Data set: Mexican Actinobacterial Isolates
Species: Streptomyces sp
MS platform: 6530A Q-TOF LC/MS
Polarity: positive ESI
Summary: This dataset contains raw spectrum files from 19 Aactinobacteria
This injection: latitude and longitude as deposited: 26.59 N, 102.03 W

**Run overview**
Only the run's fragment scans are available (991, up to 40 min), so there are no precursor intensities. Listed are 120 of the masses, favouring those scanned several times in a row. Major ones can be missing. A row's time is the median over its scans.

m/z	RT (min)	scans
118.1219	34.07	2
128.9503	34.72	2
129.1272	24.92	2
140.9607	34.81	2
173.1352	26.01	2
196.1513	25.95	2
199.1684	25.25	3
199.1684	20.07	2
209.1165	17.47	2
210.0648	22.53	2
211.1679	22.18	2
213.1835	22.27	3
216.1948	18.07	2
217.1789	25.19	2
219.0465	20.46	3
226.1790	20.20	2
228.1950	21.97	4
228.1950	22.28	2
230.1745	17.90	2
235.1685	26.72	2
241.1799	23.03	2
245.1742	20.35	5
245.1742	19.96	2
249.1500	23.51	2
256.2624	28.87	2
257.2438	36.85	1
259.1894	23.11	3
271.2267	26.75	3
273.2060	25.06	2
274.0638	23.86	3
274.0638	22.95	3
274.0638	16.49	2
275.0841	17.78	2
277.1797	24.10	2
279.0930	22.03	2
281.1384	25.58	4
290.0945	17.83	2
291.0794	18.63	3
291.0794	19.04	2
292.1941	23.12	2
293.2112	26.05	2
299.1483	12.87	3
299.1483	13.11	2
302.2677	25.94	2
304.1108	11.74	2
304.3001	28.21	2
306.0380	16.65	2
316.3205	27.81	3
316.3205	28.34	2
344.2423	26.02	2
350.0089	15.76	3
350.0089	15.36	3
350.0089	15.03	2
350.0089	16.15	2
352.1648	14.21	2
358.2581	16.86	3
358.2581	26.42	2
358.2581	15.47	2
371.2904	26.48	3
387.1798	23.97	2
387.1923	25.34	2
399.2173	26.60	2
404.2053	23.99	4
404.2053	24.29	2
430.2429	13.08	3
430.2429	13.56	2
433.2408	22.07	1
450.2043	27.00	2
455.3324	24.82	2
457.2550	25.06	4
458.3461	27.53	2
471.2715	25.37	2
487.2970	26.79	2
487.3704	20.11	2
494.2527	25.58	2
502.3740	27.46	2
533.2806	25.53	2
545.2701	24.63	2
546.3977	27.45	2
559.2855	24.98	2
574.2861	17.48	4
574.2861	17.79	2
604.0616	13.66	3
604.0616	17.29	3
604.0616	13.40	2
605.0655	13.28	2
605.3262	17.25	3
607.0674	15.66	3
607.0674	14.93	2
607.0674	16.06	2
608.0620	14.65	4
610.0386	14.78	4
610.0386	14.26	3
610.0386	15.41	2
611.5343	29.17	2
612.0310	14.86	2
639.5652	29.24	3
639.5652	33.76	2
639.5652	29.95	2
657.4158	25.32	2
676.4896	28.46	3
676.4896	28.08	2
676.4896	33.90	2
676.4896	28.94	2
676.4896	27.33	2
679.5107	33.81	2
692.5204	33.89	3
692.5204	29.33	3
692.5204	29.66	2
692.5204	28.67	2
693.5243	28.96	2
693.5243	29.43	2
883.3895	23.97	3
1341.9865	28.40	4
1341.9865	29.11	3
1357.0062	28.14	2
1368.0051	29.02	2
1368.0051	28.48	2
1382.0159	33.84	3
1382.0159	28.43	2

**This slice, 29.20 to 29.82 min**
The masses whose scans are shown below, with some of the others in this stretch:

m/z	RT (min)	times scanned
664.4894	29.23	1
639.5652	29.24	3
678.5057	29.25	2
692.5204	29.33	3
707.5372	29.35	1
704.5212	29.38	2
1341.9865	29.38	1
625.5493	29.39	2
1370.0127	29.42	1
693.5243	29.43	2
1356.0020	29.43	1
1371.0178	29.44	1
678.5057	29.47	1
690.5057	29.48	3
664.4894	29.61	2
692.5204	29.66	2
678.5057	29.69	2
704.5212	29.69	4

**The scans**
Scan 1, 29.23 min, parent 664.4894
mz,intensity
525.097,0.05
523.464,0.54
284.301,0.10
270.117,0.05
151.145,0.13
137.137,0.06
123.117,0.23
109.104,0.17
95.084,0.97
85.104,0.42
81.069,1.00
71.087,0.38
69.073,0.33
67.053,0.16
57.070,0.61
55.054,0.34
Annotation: phosphatidylethanolamine; PE 30:0; C35H70NO8P; [M+H]+. Only the total of carbons and double bonds is known.
Annotated peaks: m/z 123.117 C9H15+; m/z 95.084 C7H11+; m/z 81.069 C6H9+; m/z 71.087 C5H11+; m/z 67.053 C5H7+; m/z 57.070 C4H9+; m/z 55.054 C4H7+

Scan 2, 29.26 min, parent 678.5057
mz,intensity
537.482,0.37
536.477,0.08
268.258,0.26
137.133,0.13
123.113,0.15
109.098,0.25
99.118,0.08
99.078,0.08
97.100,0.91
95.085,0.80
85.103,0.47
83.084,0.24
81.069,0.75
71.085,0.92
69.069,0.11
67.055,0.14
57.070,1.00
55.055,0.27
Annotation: Fragments are those of a phosphatidylethanolamine. Mass fits PE 31:0, C36H72NO8P, as [M+H]+.
Annotated peaks: m/z 536.477 C30H67NO4P+ loss of C6H6O4; m/z 137.133 C10H17+; m/z 99.118 C7H15+; m/z 97.100 C7H13+; m/z 95.085 C7H11+; m/z 83.084 C6H11+; m/z 81.069 C6H9+; m/z 71.085 C5H11+; m/z 69.069 C5H9+; m/z 67.055 C5H7+; m/z 57.070 C4H9+; m/z 55.055 C4H7+

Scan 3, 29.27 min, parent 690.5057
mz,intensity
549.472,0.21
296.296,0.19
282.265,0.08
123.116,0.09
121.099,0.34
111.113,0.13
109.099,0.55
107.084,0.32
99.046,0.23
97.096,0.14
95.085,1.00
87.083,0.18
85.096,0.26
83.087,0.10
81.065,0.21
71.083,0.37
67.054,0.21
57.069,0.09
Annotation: C37H73NO8P+; most likely C37H72NO8P as [M+H]+. No structure assigned. This scan alone may not settle the call.
Annotated peaks: m/z 296.296 C19H38NO+; m/z 123.116 C9H15+; m/z 121.099 C9H13+; m/z 109.099 C8H13+; m/z 107.084 C8H11+; m/z 95.085 C7H11+; m/z 67.054 C5H7+; m/z 57.069 C4H9+

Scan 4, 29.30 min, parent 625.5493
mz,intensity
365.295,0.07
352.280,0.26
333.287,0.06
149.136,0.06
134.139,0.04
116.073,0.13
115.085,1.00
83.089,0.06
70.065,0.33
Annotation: C37H73N2O5+; most likely C37H72N2O5 as [M+H]+. No structure assigned.
Annotated peaks: m/z 115.085 C5H11N2O+; m/z 70.065 C4H8N+
Chance of each structure for C37H72N2O5 [M+H]+: CCCCCCCCCCCCCCCC(=O)OC(CCCCCCCCCCCCC)CC(=O)NC(CCCN)C(=O)O 0.20; CCCCCCCCCCCCCCCC(=O)OC(CCCCCCCC)CCCCCCC(=O)NC(CCCN)C(=O)O 0.05; none of these 0.75

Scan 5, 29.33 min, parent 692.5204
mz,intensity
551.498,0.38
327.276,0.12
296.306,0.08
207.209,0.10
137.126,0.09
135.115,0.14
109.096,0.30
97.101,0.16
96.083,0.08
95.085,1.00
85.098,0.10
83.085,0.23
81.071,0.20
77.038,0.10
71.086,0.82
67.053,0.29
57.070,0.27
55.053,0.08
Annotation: Fragments are those of a phosphatidylethanolamine. Mass fits PE 32:0, C37H74NO8P, as [M+H]+.
Annotated peaks: m/z 207.209 C15H27+; m/z 135.115 C10H15+; m/z 97.101 C7H13+; m/z 95.085 C7H11+; m/z 83.085 C6H11+; m/z 81.071 C6H9+; m/z 77.038 C6H5+; m/z 71.086 C5H11+; m/z 67.053 C5H7+; m/z 57.070 C4H9+; m/z 55.053 C4H7+

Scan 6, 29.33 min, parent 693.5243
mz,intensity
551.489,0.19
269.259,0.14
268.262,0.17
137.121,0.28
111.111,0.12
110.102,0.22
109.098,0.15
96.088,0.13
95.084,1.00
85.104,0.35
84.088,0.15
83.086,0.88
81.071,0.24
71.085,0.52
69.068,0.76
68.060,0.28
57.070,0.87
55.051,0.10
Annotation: Probably PE 32:0, C37H74NO8P, as [M+H]+. The selected precursor is its M+1 isotope peak.

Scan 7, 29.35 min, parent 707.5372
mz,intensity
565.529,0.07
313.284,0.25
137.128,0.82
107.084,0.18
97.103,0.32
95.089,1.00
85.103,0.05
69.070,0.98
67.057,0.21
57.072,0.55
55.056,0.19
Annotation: Tentative composition C37H76N2O8P+. Much of the strong signal is not assigned to this ion.

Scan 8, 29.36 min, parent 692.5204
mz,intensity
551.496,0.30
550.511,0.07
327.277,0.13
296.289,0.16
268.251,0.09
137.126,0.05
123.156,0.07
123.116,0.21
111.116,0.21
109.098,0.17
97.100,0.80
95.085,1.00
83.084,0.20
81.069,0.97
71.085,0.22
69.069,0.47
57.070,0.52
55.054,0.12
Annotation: C37H75NO8P+; most likely C37H74NO8P as [M+H]+. No structure assigned.
Annotated peaks: m/z 123.116 C9H15+; m/z 111.116 C8H15+; m/z 97.100 C7H13+; m/z 95.085 C7H11+; m/z 83.084 C6H11+; m/z 81.069 C6H9+; m/z 71.085 C5H11+; m/z 69.069 C5H9+; m/z 57.070 C4H9+; m/z 55.054 C4H7+

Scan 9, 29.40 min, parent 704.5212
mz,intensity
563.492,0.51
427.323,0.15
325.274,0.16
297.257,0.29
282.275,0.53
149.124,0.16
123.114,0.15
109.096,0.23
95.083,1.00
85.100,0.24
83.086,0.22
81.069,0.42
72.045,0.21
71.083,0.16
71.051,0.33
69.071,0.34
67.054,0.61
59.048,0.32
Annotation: Ion formula C38H75NO8P+; adduct and structure open.
Annotated peaks: m/z 325.274 C20H37O3+; m/z 297.257 C22H33+; m/z 85.100 C6H13+; m/z 83.086 C6H11+; m/z 81.069 C6H9+; m/z 72.045 C3H6NO+; m/z 69.071 C5H9+; m/z 67.054 C5H7+; m/z 59.048 C3H7O+

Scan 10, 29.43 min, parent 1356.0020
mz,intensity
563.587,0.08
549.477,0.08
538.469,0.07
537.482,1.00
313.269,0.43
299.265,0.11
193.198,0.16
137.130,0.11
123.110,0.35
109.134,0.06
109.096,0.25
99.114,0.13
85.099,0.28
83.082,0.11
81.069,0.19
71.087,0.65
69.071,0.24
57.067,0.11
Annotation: Ion formula C72H145N2O16P2+; adduct and structure open. Another ion of the same compound would help confirm this. Much of the strong signal is not assigned to this ion.

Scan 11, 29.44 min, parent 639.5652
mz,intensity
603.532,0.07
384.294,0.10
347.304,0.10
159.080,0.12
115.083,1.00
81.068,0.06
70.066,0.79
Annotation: Ion formula C38H75N2O5+; adduct and structure open.

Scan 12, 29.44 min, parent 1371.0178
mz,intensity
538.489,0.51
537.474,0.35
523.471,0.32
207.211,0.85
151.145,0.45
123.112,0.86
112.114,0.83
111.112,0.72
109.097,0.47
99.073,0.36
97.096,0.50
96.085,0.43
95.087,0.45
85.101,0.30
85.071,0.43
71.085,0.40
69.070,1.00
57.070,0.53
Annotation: Low-mass fragments fit 95.087 C7H11+, 85.101 C6H13+, 71.085 C5H11+, 69.070 C5H9+, 57.070 C4H9+. No formula scored well. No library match.

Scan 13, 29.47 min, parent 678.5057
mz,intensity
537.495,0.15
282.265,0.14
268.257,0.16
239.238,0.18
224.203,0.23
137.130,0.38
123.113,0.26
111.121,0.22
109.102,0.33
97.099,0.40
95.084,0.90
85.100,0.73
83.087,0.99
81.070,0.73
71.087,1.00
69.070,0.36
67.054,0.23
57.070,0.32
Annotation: Ion formula C36H73NO8P+; adduct and structure open.
Annotated peaks: m/z 239.238 C16H31O+; m/z 224.203 C14H26NO+; m/z 109.102 C8H13+; m/z 97.099 C7H13+; m/z 95.084 C7H11+; m/z 85.100 C6H13+; m/z 83.087 C6H11+; m/z 81.070 C6H9+; m/z 71.087 C5H11+; m/z 69.070 C5H9+; m/z 67.054 C5H7+; m/z 57.070 C4H9+

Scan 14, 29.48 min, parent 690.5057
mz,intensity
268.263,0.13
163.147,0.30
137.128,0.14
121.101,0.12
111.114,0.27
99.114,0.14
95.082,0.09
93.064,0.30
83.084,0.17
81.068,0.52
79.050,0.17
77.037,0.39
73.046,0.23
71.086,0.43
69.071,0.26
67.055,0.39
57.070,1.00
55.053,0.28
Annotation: C37H73NO8P+; most likely C37H72NO8P as [M+H]+. No structure assigned.
Annotated peaks: m/z 268.263 C17H34NO+; m/z 163.147 C12H19+; m/z 121.101 C9H13+; m/z 83.084 C6H11+; m/z 77.037 C6H5+; m/z 71.086 C5H11+; m/z 69.071 C5H9+; m/z 67.055 C5H7+; m/z 57.070 C4H9+; m/z 55.053 C4H7+

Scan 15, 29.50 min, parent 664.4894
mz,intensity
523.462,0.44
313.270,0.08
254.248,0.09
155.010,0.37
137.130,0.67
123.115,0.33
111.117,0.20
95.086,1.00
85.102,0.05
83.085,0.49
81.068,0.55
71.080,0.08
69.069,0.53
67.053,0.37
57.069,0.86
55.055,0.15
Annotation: Ion formula C35H71NO8P+; adduct and structure open.
Annotated peaks: m/z 313.270 C19H37O3+; m/z 254.248 C16H32NO+; m/z 155.010 C3H8O5P+; m/z 111.117 C8H15+; m/z 95.086 C7H11+; m/z 85.102 C6H13+; m/z 83.085 C6H11+; m/z 81.068 C6H9+; m/z 69.069 C5H9+; m/z 67.053 C5H7+; m/z 57.069 C4H9+; m/z 55.055 C4H7+

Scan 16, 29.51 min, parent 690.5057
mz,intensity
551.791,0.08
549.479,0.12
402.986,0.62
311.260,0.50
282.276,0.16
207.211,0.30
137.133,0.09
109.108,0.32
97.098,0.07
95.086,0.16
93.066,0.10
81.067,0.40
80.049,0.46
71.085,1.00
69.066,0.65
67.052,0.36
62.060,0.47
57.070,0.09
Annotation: Tentative composition C37H73NO8P+.
Annotated peaks: m/z 311.260 C19H35O3+; m/z 282.276 C18H36NO+; m/z 207.211 C15H27+; m/z 137.133 C10H17+; m/z 95.086 C7H11+; m/z 71.085 C5H11+; m/z 57.070 C4H9+

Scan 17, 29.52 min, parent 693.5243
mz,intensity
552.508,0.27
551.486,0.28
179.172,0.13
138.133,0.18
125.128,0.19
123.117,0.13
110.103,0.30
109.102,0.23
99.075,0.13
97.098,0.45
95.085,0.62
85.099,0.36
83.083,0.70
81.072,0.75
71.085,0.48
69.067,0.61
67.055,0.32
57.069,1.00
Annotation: Tentative composition C37H75NO8P+. The selected precursor is its M+1 isotope peak.

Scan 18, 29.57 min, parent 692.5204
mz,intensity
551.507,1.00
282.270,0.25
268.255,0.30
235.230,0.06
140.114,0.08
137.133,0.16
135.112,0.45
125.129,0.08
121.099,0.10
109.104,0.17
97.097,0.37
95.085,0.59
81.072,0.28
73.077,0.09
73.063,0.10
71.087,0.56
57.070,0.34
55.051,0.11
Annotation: Lipid: PE 32:0 (C37H74NO8P, [M+H]+).
Annotated peaks: m/z 551.507 C35H67O4+ loss of C2H8NO4P; m/z 137.133 C10H17+; m/z 95.085 C7H11+; m/z 81.072 C6H9+; m/z 73.063 C4H9O+; m/z 71.087 C5H11+; m/z 57.070 C4H9+

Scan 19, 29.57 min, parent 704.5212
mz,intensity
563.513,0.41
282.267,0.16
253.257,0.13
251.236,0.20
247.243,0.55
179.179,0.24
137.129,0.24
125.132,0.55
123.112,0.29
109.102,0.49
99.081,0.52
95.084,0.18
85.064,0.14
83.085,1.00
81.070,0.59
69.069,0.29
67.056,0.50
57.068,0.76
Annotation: Tentative composition C38H75NO8P+.
Annotated peaks: m/z 563.513 C33H72O4P+ loss of C5H3NO4; m/z 251.236 C17H31O+; m/z 247.243 C18H31+; m/z 179.179 C13H23+; m/z 125.132 C9H17+; m/z 109.102 C8H13+; m/z 99.081 C6H11O+; m/z 95.084 C7H11+; m/z 85.064 C5H9O+; m/z 83.085 C6H11+; m/z 81.070 C6H9+; m/z 69.069 C5H9+; m/z 67.056 C5H7+; m/z 57.068 C4H9+

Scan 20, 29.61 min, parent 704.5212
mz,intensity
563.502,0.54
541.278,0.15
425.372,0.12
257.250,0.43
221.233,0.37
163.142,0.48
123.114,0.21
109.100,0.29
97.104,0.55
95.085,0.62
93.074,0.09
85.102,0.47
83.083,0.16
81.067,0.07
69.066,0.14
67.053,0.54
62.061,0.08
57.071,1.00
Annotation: phosphatidylethanolamine; PE 33:1; C38H74NO8P; [M+H]+.
Annotated peaks: m/z 563.502 C36H67O4+ loss of C2H8NO4P; m/z 109.100 C8H13+; m/z 95.085 C7H11+; m/z 85.102 C6H13+; m/z 67.053 C5H7+; m/z 62.061 C2H8NO+; m/z 57.071 C4H9+

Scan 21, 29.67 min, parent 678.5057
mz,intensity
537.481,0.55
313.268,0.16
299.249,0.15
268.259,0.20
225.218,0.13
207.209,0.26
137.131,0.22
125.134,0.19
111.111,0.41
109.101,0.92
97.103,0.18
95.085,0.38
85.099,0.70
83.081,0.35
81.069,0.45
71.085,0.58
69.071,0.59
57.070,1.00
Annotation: phosphatidylethanolamine; PE 31:0; C36H72NO8P; [M+H]+.
Annotated peaks: m/z 225.218 C15H29O+; m/z 207.209 C15H27+; m/z 137.131 C10H17+; m/z 125.134 C9H17+; m/z 109.101 C8H13+; m/z 95.085 C7H11+; m/z 85.099 C6H13+; m/z 81.069 C6H9+; m/z 71.085 C5H11+; m/z 69.071 C5H9+; m/z 57.070 C4H9+

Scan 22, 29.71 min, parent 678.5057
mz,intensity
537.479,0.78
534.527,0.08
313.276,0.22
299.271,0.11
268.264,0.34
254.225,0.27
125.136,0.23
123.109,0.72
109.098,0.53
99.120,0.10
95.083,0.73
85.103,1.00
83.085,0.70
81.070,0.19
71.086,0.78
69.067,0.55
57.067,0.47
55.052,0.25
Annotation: Level 3: PE 31:0 | C36H72NO8P | [M+H]+.
Annotated peaks: m/z 534.527 C35H68NO2+ loss of CH5O6P; m/z 299.271 C22H35+; m/z 268.264 C17H34NO+; m/z 85.103 C6H13+; m/z 83.085 C6H11+; m/z 81.070 C6H9+; m/z 71.086 C5H11+; m/z 55.052 C4H7+

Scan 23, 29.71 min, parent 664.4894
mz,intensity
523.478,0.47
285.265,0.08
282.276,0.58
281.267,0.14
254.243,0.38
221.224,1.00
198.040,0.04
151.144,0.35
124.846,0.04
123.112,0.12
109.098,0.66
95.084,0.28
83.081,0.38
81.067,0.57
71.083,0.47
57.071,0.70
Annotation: [M+H]+ of PE 30:0, C35H70NO8P (rule-based lipid annotation).
Annotated peaks: m/z 282.276 C18H36NO+; m/z 221.224 C16H29+; m/z 198.040 C8H8NO5+; m/z 95.084 C7H11+; m/z 57.071 C4H9+

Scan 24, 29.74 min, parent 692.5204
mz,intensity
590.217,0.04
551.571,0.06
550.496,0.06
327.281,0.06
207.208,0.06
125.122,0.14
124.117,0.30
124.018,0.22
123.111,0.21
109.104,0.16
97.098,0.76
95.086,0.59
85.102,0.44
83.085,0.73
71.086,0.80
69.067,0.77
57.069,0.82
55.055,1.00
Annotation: Tentative composition C37H75NO8P+. This scan alone may not settle the call.
Annotated peaks: m/z 550.496 C31H69NO4P+ loss of C6H6O4; m/z 95.086 C7H11+; m/z 85.102 C6H13+; m/z 83.085 C6H11+; m/z 71.086 C5H11+; m/z 57.069 C4H9+; m/z 55.055 C4H7+

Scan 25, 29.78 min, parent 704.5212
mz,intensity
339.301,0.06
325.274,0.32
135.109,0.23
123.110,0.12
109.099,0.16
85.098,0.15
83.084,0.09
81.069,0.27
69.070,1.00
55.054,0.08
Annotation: Tentative composition C38H75NO8P+.
Annotated peaks: m/z 339.301 C25H39+; m/z 325.274 C20H37O3+; m/z 83.084 C6H11+; m/z 81.069 C6H9+; m/z 69.070 C5H9+; m/z 55.054 C4H7+

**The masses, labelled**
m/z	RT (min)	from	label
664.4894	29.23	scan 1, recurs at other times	PE 30:0, C35H70NO8P [M+H]+ (perhaps background, or a peak's tail)
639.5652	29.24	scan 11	probably C38H75N2O5+
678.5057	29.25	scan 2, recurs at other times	PE 31:0, C36H72NO8P [M+H]+ (perhaps background, or a peak's tail)
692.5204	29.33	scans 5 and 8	PE 32:0, C37H74NO8P [M+H]+
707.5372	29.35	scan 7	tentatively C37H76N2O8P+ (the spectrum may be mixed)
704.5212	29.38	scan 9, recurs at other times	C38H75NO8P+ (perhaps background, or a peak's tail)
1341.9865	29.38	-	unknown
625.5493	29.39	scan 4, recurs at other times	probably C37H72N2O5 [M+H]+ (perhaps background, or a peak's tail)
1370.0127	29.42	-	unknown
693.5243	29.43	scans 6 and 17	perhaps an isotope peak of C37H75NO8P+
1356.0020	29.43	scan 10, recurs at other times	probably C72H145N2O16P2+ (the spectrum may be mixed) (perhaps background, or a peak's tail)
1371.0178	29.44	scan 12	unknown
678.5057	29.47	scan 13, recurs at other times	C36H73NO8P+ (perhaps background, or a peak's tail)
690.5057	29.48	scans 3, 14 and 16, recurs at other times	probably C37H72NO8P [M+H]+ (perhaps background, or a peak's tail)
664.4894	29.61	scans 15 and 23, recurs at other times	PE 30:0, C35H70NO8P [M+H]+ (perhaps background, or a peak's tail)
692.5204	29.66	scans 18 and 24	PE 32:0, C37H74NO8P [M+H]+
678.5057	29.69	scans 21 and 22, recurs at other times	PE 31:0, C36H72NO8P [M+H]+ (perhaps background, or a peak's tail)
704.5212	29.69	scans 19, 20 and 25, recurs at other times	PE 33:1, C38H74NO8P [M+H]+ (perhaps background, or a peak's tail)